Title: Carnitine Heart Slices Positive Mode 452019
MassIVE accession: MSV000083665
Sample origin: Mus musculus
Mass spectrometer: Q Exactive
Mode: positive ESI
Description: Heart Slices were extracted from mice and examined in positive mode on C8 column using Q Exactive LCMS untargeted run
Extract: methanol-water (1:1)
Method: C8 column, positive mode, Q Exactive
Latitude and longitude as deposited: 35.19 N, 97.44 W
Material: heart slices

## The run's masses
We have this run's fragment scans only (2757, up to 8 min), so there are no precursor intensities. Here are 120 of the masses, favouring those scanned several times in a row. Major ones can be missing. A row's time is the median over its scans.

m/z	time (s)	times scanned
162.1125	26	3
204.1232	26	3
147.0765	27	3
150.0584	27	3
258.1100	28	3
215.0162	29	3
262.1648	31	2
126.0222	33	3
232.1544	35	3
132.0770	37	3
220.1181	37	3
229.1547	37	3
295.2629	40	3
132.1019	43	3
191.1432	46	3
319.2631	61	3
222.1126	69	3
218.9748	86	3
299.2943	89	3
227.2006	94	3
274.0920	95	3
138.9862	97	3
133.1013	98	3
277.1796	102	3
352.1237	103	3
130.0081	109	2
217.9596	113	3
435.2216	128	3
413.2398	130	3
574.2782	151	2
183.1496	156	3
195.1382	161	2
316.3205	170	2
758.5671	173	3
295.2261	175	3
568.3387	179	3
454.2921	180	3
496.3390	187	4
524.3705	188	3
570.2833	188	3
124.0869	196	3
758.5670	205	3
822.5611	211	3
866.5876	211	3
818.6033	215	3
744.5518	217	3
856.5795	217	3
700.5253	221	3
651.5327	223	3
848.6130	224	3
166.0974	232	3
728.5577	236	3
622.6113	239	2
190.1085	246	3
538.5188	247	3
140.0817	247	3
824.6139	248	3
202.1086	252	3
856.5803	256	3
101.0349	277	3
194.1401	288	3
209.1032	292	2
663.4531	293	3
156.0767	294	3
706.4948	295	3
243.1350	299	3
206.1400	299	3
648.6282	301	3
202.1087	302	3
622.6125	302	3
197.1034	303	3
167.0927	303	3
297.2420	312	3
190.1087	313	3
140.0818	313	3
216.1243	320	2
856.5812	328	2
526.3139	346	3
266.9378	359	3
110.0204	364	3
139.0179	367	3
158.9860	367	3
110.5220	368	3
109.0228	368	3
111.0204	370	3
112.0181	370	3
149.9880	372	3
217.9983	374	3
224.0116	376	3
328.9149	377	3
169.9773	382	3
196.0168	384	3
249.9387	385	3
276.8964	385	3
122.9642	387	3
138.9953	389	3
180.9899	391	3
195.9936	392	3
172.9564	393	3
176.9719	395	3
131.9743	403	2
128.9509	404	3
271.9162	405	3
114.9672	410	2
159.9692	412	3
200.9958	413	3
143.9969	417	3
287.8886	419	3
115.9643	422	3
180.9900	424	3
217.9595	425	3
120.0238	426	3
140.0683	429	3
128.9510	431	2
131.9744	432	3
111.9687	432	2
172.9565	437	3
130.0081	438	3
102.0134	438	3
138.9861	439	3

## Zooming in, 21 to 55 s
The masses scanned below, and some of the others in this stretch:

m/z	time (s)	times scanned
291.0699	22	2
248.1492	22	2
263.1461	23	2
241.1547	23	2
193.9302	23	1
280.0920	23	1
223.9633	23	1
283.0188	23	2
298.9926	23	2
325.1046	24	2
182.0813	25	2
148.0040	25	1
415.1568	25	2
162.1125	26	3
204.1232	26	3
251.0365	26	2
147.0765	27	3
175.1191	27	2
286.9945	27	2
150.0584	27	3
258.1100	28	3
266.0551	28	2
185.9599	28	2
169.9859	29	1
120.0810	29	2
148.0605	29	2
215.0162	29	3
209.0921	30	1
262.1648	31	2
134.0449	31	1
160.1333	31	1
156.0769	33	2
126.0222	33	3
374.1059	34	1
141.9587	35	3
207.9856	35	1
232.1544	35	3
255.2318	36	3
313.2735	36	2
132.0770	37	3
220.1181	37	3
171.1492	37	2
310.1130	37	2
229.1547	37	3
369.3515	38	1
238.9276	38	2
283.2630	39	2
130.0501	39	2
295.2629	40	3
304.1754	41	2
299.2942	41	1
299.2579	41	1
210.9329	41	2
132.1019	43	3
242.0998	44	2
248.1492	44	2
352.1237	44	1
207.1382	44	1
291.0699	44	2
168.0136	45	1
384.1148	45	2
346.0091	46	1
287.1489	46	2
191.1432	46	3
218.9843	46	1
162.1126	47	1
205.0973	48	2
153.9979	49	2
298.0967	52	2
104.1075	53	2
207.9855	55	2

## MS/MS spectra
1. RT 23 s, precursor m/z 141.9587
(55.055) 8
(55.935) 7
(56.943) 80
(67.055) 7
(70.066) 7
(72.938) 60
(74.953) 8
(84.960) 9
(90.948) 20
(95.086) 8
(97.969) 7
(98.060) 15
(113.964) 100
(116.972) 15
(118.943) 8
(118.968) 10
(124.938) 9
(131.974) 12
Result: Probably not a sample metabolite as such: iron adduct ion, FeC3H4NO2+. Confidence 0.97.

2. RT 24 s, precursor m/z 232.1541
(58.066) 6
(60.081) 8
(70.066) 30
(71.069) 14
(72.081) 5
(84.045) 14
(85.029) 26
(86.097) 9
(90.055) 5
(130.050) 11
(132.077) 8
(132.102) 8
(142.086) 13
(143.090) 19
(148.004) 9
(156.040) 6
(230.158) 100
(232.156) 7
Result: The ion is C11H22NO4+. This scan alone may not settle the call.

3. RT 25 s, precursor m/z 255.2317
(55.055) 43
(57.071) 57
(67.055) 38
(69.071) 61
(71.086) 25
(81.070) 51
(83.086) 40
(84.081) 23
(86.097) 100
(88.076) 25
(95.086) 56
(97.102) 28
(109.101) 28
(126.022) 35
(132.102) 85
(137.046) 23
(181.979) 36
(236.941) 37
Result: By mass alone: 109.101 C8H13+, 97.102 C7H13+, 95.086 C7H11+, 83.086 C6H11+, 81.070 C6H9+, 71.086 C5H11+, 69.071 C5H9+, 67.055 C5H7+, 57.071 C4H9+, 55.055 C4H7+. No formula scored well. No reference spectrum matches.

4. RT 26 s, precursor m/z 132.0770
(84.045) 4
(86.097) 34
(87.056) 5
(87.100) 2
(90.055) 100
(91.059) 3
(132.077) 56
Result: Likely Creatine, CN(CC(=O)O)C(=N)N (C4H9N3O2, [M+H]+). Confidence 0.89. Likely class: Carboxylic acids and derivatives.
Chance of each structure for C4H9N3O2 [M+H]+:
  Creatine, CN(CC(=O)O)C(=N)N, p=0.89
  other, p=0.11
Assigned peaks:
  87.056 = C3H7N2O+ loss of CH3NO
  90.055 = C3H8NO2+ loss of CH2N2
  132.077 = C4H10N3O2+ (precursor)

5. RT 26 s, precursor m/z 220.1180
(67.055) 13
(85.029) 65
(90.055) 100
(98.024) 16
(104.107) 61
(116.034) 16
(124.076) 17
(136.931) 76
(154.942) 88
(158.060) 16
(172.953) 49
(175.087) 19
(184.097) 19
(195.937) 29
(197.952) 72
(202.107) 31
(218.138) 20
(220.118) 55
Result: Likely pantothenic acid, CC(C)(CO)C(O)C(=O)NCCC(=O)O (C9H17NO5, [M+H]+).

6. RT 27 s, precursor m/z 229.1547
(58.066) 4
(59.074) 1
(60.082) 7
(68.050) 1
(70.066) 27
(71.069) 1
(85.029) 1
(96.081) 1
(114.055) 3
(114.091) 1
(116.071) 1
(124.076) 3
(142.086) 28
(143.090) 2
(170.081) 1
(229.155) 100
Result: Likely Tmap, CC(C(=O)N1CCCC1C(=O)[O-])[N+](C)(C)C (C11H21N2O3, [M]+). Confidence 0.70.
Chance of each structure for C11H20N2O3 [M]+:
  Tmap, CC(C(=O)N1CCCC1C(=O)[O-])[N+](C)(C)C, p=0.70
  other, p=0.30
Assigned peaks:
  58.066 = C3H8N+ loss of C8H13NO3
  60.082 = C3H10N+ protonated trimethylamine
  70.066 = C4H8N+ pyrrolinium (proline/pyrrolidine immonium)
  85.029 = C4H5O2+ loss of C7H16N2O
  114.055 = C5H8NO2+ loss of C6H13NO
  114.091 = C6H12NO+ loss of C5H9NO2
  124.076 = C7H10NO+ loss of C4H11NO2
  142.086 = C7H12NO2+ loss of C4H9NO
  170.081 = C8H12NO3+ loss of C3H9N
  229.155 = C11H21N2O3+ (precursor)

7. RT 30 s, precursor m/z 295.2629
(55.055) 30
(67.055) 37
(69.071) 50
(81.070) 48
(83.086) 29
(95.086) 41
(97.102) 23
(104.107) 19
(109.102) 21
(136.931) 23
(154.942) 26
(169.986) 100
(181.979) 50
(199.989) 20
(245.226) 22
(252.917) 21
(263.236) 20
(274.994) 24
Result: By mass alone: 109.102 C8H13+, 97.102 C7H13+, 95.086 C7H11+, 83.086 C6H11+, 81.070 C6H9+, 69.071 C5H9+, 67.055 C5H7+, 55.055 C4H7+. No formula scored well. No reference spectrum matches.

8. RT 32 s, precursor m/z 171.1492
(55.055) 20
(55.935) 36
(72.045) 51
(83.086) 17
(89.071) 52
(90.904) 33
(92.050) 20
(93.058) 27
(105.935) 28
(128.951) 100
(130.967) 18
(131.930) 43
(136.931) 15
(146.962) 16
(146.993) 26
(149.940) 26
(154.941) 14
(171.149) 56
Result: Tentative composition C9H19N2O+. Another ion of the same compound would help confirm this.

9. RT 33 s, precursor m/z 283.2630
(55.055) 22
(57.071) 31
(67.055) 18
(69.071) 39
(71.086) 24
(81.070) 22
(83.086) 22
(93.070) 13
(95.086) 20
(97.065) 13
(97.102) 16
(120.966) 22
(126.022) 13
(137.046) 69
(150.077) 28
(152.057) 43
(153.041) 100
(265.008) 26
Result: The ion is C18H35O2+.

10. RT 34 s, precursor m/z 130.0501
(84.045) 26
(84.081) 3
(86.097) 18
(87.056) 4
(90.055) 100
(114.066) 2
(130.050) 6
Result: The ion is C5H8NO3+. Confidence 0.99. Likely class: Carboxylic acids and derivatives.
Assigned peaks:
  84.045 = C4H6NO+ loss of CH2O2
  130.050 = C5H8NO3+ (precursor)

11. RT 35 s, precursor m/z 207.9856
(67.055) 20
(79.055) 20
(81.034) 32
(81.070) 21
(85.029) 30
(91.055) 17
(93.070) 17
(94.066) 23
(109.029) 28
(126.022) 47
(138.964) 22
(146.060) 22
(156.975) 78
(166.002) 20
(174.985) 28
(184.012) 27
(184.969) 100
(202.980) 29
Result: Likely inorganic or metal-containing ion. This scan alone may not settle the call. Confidence 0.78.

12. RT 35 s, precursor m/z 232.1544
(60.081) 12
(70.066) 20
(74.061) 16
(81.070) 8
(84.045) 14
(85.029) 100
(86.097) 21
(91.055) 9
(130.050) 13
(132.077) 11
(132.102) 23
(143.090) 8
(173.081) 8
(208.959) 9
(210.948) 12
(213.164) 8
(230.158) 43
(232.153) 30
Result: Lipid: CAR 4:0 (C11H21NO4, [M+H]+).
Assigned peaks:
  60.081 = C3H10N+ loss of C8H12O4
  70.066 = C4H8N+ loss of C7H14O4
  74.061 = C3H8NO+ loss of C8H14O3
  81.070 = C6H9+ loss of C5H13NO4
  84.045 = C4H6NO+ loss of C7H16O3
  85.029 = C4H5O2+ loss of C7H17NO2
  86.097 = C5H12N+ loss of C6H10O4
  91.055 = C7H7+
  130.050 = C5H8NO3+ loss of C6H14O
  132.102 = C6H14NO2+ loss of C5H8O2
  173.081 = C8H13O4+ loss of C3H9N
  232.153 = C11H22NO4+ (precursor)

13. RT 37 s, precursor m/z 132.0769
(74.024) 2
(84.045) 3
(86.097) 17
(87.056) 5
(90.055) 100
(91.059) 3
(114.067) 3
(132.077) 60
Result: The ion is C4H10N3O2+. Confidence 1.00. Likely class: Carboxylic acids and derivatives. Possibly formed in the source.
Assigned peaks:
  87.056 = C3H7N2O+ loss of CH3NO
  90.055 = C3H8NO2+ loss of CH2N2
  132.077 = C4H10N3O2+ (precursor)

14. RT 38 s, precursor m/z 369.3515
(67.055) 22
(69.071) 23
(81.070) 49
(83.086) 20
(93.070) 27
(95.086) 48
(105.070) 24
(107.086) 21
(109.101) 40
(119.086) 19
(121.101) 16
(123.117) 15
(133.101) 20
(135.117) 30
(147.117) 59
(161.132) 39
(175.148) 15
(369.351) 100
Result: The ion is C27H45+. Confidence 1.00.
Assigned peaks:
  67.055 = C5H7+
  69.071 = C5H9+
  81.070 = C6H9+
  83.086 = C6H11+
  93.070 = C7H9+
  95.086 = C7H11+
  105.070 = C8H9+
  107.086 = C8H11+
  109.101 = C8H13+
  119.086 = C9H11+
  121.101 = C9H13+
  123.117 = C9H15+
  133.101 = C10H13+
  135.117 = C10H15+
  147.117 = C11H15+
  161.132 = C12H17+
  175.148 = C13H19+ loss of C14H26
  369.351 = C27H45+ (precursor)

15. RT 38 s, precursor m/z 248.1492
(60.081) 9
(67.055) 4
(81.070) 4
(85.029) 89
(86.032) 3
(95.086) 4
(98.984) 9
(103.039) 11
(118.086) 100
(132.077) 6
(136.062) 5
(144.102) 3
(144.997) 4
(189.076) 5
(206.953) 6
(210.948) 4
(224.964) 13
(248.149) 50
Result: Lipid: CAR 4:0;O (C11H21NO5, [M+H]+).
Assigned peaks:
  60.081 = C3H10N+ loss of C8H12O5
  85.029 = C4H5O2+ loss of C7H17NO3
  95.086 = C7H11+ loss of C4H11NO5
  103.039 = C4H7O3+ loss of C7H15NO2
  118.086 = C5H12NO2+ loss of C6H10O3
  189.076 = C8H13O5+ loss of C3H9N
  248.149 = C11H22NO5+ (precursor)

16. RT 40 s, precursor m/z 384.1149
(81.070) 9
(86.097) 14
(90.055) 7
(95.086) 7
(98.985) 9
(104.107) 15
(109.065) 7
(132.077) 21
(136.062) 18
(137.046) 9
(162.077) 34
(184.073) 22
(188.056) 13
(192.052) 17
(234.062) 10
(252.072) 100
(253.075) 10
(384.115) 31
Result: [M+H]+ of C14H17N5O8. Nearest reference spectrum S-N6-succinyladenosine, O=C(O)CC(Nc1ncnc2c1ncn2C1OC(CO)C(O)C1O)C(=O)O; the fit is partial, so an isomer is as likely. Belongs to Purine nucleosides.

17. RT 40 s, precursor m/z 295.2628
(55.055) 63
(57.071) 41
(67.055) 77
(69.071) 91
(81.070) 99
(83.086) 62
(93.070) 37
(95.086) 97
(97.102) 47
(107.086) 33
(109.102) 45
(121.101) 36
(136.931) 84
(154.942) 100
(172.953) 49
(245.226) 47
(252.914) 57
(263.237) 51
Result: The ion is C19H35O2+. Confidence 1.00. Likely class: Fatty Acyls.
Assigned peaks:
  55.055 = C4H7+
  57.071 = C4H9+
  67.055 = C5H7+
  69.071 = C5H9+
  81.070 = C6H9+
  83.086 = C6H11+
  93.070 = C7H9+
  95.086 = C7H11+
  97.102 = C7H13+ loss of C12H22O2
  107.086 = C8H11+ loss of C11H24O2
  109.102 = C8H13+ loss of C11H22O2
  121.101 = C9H13+ loss of C10H22O2
  245.226 = C18H29+
  263.237 = C18H31O+ loss of CH4O

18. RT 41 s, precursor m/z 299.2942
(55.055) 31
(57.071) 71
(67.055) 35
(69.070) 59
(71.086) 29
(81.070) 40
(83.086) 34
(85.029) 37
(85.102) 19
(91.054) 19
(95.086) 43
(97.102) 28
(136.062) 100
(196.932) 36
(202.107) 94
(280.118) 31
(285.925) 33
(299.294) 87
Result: By mass alone: 97.102 C7H13+, 95.086 C7H11+, 91.054 C7H7+, 85.102 C6H13+, 85.029 C4H5O2+, 83.086 C6H11+, 81.070 C6H9+, 71.086 C5H11+, 69.070 C5H9+, 67.055 C5H7+, 57.071 C4H9+, 55.055 C4H7+. Often a marker: 91.054 (benzyl or tropylium); isomers are possible. No formula scored well. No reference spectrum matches.

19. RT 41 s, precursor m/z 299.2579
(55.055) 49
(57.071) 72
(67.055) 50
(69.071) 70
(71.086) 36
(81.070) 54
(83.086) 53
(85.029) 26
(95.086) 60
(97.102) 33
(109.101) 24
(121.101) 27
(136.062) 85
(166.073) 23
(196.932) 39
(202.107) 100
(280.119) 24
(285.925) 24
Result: By mass alone: 109.101 C8H13+, 97.102 C7H13+, 95.086 C7H11+, 85.029 C4H5O2+, 83.086 C6H11+, 81.070 C6H9+, 71.086 C5H11+, 69.071 C5H9+, 67.055 C5H7+, 57.071 C4H9+, 55.055 C4H7+. No formula scored well. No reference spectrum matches.

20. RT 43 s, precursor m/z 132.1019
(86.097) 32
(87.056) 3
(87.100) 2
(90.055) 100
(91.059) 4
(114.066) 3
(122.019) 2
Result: Ion C6H14NO2+, likely [M+H]+ of C6H13NO2; structure open. Confidence 0.99. Likely class: Carboxylic acids and derivatives.
Chance of each structure for C6H13NO2 [M+H]+:
  2-(propan-2-ylamino)propanoic acid, CC(C)NC(C)C(=O)O, p=0.06
  Leucine, CC(C)CC(N)C(=O)O, p=0.05
  other, p=0.89
Assigned peaks:
  86.097 = C5H12N+ loss of CH2O2
  90.055 = C3H8NO2+ loss of C3H6

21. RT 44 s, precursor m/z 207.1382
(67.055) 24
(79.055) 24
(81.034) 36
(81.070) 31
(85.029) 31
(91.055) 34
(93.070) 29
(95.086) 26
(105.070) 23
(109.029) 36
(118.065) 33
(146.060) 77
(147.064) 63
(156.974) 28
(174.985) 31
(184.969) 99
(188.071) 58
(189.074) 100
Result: Tentative composition C13H19O2+. This spectrum alone may not be enough to confirm it. Much of the strong signal is not assigned to this ion.

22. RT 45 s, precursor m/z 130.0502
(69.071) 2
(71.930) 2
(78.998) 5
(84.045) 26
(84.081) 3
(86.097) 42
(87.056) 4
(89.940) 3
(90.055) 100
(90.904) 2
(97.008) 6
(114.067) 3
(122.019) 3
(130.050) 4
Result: The ion is C5H8NO3+. Confidence 0.94.
Chance of each structure for C5H7NO3 [M+H]+:
  Pyroglutamic acid, O=C1CCC(C(=O)O)N1, p=0.13
  other, p=0.87
Assigned peaks:
  84.045 = C4H6NO+ loss of CH2O2
  130.050 = C5H8NO3+ (precursor)

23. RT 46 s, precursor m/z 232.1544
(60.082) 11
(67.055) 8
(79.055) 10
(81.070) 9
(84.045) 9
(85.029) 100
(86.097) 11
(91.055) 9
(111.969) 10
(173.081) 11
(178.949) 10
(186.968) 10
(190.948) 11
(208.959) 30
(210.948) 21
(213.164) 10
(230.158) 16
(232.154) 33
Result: Fragments are those of a acylcarnitine. Mass fits CAR 4:0, C11H21NO4, as [M+H]+.
Assigned peaks:
  60.082 = C3H10N+ loss of C8H12O4
  67.055 = C5H7+ loss of C6H15NO4
  79.055 = C6H7+
  81.070 = C6H9+ loss of C5H13NO4
  84.045 = C4H6NO+ loss of C7H16O3
  85.029 = C4H5O2+ loss of C7H17NO2
  86.097 = C5H12N+ loss of C6H10O4
  91.055 = C7H7+
  173.081 = C8H13O4+ loss of C3H9N
  232.154 = C11H22NO4+ (precursor)

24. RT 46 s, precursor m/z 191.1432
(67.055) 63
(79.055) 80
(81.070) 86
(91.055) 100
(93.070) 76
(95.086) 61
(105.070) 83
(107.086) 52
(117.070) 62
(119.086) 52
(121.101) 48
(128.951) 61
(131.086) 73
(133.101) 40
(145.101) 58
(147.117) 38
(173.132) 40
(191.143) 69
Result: Level 4: C13H19O+.
Assigned peaks:
  67.055 = C5H7+ loss of C8H12O
  79.055 = C6H7+ loss of C7H12O
  81.070 = C6H9+ loss of C7H10O
  91.055 = C7H7+ loss of C6H12O
  93.070 = C7H9+ loss of C6H10O
  95.086 = C7H11+ loss of C6H8O
  105.070 = C8H9+ loss of C5H10O
  107.086 = C8H11+ loss of C5H8O
  117.070 = C9H9+ loss of C4H10O
  119.086 = C9H11+ loss of C4H8O
  121.101 = C9H13+ loss of C4H6O
  131.086 = C10H11+ loss of C3H8O
  133.101 = C10H13+ loss of C3H6O
  145.101 = C11H13+ loss of C2H6O
  147.117 = C11H15+ loss of C2H4O
  173.132 = C13H17+ loss of H2O
  191.143 = C13H19O+ (precursor)

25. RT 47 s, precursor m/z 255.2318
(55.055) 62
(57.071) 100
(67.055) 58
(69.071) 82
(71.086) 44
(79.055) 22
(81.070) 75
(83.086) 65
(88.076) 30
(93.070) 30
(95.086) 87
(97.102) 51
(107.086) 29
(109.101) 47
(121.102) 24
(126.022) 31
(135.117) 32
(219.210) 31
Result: The ion is C16H31O2+. Confidence 1.00. Likely class: Fatty Acyls.
Assigned peaks:
  55.055 = C4H7+
  57.071 = C4H9+ loss of C12H22O2
  67.055 = C5H7+ loss of C11H24O2
  69.071 = C5H9+ loss of C11H22O2
  71.086 = C5H11+ loss of C11H20O2
  79.055 = C6H7+
  81.070 = C6H9+ loss of C10H22O2
  83.086 = C6H11+ loss of C10H20O2
  93.070 = C7H9+
  95.086 = C7H11+ loss of C9H20O2
  97.102 = C7H13+ loss of C9H18O2
  107.086 = C8H11+
  109.101 = C8H13+ loss of C8H18O2
  121.102 = C9H13+
  135.117 = C10H15+

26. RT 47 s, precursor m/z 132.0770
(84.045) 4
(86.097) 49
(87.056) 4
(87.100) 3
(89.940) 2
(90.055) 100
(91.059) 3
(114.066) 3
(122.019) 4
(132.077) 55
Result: The ion is C4H10N3O2+. Confidence 1.00. Likely class: Carboxylic acids and derivatives. Possibly formed in the source.
Assigned peaks:
  90.055 = C3H8NO2+ loss of CH2N2
  132.077 = C4H10N3O2+ (precursor)

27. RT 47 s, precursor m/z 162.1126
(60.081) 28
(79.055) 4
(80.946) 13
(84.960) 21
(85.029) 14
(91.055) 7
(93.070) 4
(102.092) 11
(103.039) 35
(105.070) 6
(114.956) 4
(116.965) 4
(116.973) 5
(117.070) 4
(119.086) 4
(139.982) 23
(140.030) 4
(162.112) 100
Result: The ion is C7H16NO3+. Confidence 1.00.
Assigned peaks:
  60.081 = C3H10N+ loss of C4H6O3
  79.055 = C6H7+
  85.029 = C4H5O2+
  91.055 = C7H7+
  102.092 = C5H12NO+ loss of C2H4O2
  103.039 = C4H7O3+ loss of C3H9N
  162.112 = C7H16NO3+ (precursor)

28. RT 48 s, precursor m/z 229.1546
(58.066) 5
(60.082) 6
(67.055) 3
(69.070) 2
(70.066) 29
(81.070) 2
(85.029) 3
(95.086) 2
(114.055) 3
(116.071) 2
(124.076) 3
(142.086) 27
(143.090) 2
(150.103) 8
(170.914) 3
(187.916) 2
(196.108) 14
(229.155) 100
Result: The ion is C11H21N2O3+. Confidence 0.99.
Assigned peaks:
  58.066 = C3H8N+ loss of C8H13NO3
  60.082 = C3H10N+ loss of C8H11NO3
  67.055 = C5H7+ loss of C6H14N2O3
  69.070 = C5H9+ loss of C6H12N2O3
  70.066 = C4H8N+ loss of C7H13NO3
  81.070 = C6H9+ loss of C5H12N2O3
  85.029 = C4H5O2+ loss of C7H16N2O
  95.086 = C7H11+ loss of C4H10N2O3
  114.055 = C5H8NO2+ loss of C6H13NO
  116.071 = C5H10NO2+ loss of C6H11NO
  124.076 = C7H10NO+ loss of C4H11NO2
  142.086 = C7H12NO2+ loss of C4H9NO
  229.155 = C11H21N2O3+ (precursor)

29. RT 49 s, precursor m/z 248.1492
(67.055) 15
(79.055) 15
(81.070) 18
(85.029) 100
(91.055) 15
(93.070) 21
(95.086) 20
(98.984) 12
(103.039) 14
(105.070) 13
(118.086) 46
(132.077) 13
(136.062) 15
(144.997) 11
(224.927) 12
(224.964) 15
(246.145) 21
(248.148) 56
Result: acylcarnitine; CAR 4:0;O; C11H21NO5; [M+H]+.
Assigned peaks:
  67.055 = C5H7+ loss of C6H15NO5
  79.055 = C6H7+
  81.070 = C6H9+ loss of C5H13NO5
  85.029 = C4H5O2+ loss of C7H17NO3
  91.055 = C7H7+
  93.070 = C7H9+
  95.086 = C7H11+ loss of C4H11NO5
  103.039 = C4H7O3+ loss of C7H15NO2
  105.070 = C8H9+
  118.086 = C5H12NO2+ loss of C6H10O3
  136.062 = C4H10NO4+ loss of C7H12O

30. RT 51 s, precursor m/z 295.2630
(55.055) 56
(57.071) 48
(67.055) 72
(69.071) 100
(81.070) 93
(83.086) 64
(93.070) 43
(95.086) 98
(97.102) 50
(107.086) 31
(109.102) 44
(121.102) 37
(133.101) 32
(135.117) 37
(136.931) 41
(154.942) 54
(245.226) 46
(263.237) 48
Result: The ion is C19H35O2+. Confidence 1.00. Likely class: Fatty Acyls.
Assigned peaks:
  55.055 = C4H7+
  57.071 = C4H9+
  67.055 = C5H7+
  69.071 = C5H9+
  81.070 = C6H9+
  83.086 = C6H11+
  93.070 = C7H9+
  95.086 = C7H11+
  97.102 = C7H13+ loss of C12H22O2
  107.086 = C8H11+ loss of C11H24O2
  109.102 = C8H13+ loss of C11H22O2
  121.102 = C9H13+ loss of C10H22O2
  133.101 = C10H13+
  135.117 = C10H15+ loss of C9H20O2
  245.226 = C18H29+
  263.237 = C18H31O+ loss of CH4O

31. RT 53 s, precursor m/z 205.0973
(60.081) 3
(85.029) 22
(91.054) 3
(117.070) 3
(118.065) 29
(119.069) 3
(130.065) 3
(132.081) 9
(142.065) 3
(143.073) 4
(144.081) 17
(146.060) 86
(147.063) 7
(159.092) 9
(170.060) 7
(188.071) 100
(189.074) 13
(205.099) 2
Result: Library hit: Tryptophan; C11H12N2O2; [M+H]+; NC(Cc1c[nH]c2ccccc12)C(=O)O. Ambiguous: O=C(O)CNCc1c[nH]c2ccccc12 fits too.
Assigned peaks:
  91.054 = C7H7+ loss of C4H6N2O2
  117.070 = C9H9+ loss of C2H4N2O2
  118.065 = C8H8N+ loss of C3H5NO2
  130.065 = C9H8N+ loss of C2H5NO2
  132.081 = C9H10N+ loss of C2H3NO2
  142.065 = C10H8N+ loss of CH5NO2
  144.081 = C10H10N+ loss of CH3NO2
  146.060 = C9H8NO+ loss of C2H5NO
  159.092 = C10H11N2+ loss of CH2O2
  170.060 = C11H8NO+ loss of H2O + NH3
  188.071 = C11H10NO2+ loss of NH3
  205.099 = C11H13N2O2+ (precursor)

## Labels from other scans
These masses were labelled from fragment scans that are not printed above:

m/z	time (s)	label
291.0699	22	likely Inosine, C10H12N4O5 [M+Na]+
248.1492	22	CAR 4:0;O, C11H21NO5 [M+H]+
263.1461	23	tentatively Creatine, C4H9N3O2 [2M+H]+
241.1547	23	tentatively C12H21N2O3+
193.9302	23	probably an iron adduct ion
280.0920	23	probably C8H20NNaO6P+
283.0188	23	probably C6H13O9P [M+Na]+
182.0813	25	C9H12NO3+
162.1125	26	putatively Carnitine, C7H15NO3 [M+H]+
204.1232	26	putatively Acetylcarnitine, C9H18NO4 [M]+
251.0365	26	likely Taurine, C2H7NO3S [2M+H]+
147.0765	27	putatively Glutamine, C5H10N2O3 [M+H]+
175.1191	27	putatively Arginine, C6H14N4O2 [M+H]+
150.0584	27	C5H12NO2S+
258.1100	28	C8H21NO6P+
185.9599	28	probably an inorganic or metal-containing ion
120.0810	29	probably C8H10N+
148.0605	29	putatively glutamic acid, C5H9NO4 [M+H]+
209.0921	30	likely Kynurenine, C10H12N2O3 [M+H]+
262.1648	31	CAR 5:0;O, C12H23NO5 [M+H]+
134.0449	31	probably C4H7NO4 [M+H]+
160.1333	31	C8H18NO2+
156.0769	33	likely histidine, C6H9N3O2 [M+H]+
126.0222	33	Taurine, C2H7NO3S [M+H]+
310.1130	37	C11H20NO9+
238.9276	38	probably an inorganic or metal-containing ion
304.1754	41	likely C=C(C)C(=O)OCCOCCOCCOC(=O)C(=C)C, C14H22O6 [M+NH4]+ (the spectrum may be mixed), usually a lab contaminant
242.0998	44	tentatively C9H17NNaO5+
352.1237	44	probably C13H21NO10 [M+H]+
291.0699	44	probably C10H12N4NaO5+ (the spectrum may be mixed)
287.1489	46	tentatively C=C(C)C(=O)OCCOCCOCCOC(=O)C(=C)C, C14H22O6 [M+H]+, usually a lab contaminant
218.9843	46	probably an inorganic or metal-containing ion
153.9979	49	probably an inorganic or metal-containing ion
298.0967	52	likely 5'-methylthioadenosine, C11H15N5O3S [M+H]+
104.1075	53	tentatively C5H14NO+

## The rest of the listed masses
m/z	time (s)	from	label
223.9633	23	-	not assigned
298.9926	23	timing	probably [M+K]+ of the molecule that gives 283.0188 (C6H13O9P)
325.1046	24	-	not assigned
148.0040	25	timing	probably [M+Na]+ of the molecule that gives 251.0365 (likely Taurine)
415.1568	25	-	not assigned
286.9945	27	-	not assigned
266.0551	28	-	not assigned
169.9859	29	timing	probably [M+2Na-H]+ of the molecule that gives 126.0222 (Taurine)
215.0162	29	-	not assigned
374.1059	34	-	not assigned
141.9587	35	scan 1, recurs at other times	probably an iron adduct ion (perhaps background, or a peak's tail)
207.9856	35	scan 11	probably an inorganic or metal-containing ion
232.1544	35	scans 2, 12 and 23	CAR 4:0, C11H21NO4 [M+H]+
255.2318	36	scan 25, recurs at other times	C16H31O2+ (perhaps background, or a peak's tail)
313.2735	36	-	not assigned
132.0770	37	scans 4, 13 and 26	likely Creatine, C4H9N3O2 [M+H]+
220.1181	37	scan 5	likely pantothenic acid, C9H17NO5 [M+H]+
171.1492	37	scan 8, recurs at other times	tentatively C9H19N2O+ (perhaps background, or a peak's tail)
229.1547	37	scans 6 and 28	likely Tmap, C11H21N2O3 [M]+
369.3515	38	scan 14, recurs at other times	C27H45+ (perhaps background, or a peak's tail)
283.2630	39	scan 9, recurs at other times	probably C18H35O2+ (perhaps background, or a peak's tail)
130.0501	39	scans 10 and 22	C5H8NO3+
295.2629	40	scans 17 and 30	C19H35O2+
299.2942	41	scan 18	not assigned
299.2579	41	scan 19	not assigned
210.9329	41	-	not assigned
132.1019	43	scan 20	probably C6H13NO2 [M+H]+
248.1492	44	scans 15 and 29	CAR 4:0;O, C11H21NO5 [M+H]+
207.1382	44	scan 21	tentatively C13H19O2+ (the spectrum may be mixed)
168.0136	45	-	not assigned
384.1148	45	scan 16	tentatively S-N6-succinyladenosine or an isomer, C14H17N5O8 [M+H]+
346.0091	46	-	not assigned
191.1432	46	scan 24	C13H19O+
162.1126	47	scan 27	C7H16NO3+
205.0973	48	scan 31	putatively Tryptophan or an isomer, C11H12N2O2 [M+H]+
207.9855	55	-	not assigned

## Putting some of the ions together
- At 23 s, 2 masses probably come from one molecule, C6H13O9P: 283.0188 [M+Na]+ and 298.9926 [M+K]+.
- At 26 s, 2 masses probably come from one molecule, likely Taurine (C2H7NO3S): 251.0365 [2M+H]+ and 148.0040 [M+Na]+.
- At 33 s, 2 masses probably come from one molecule, Taurine (C2H7NO3S): 126.0222 [M+H]+ and 169.9859 [M+2Na-H]+.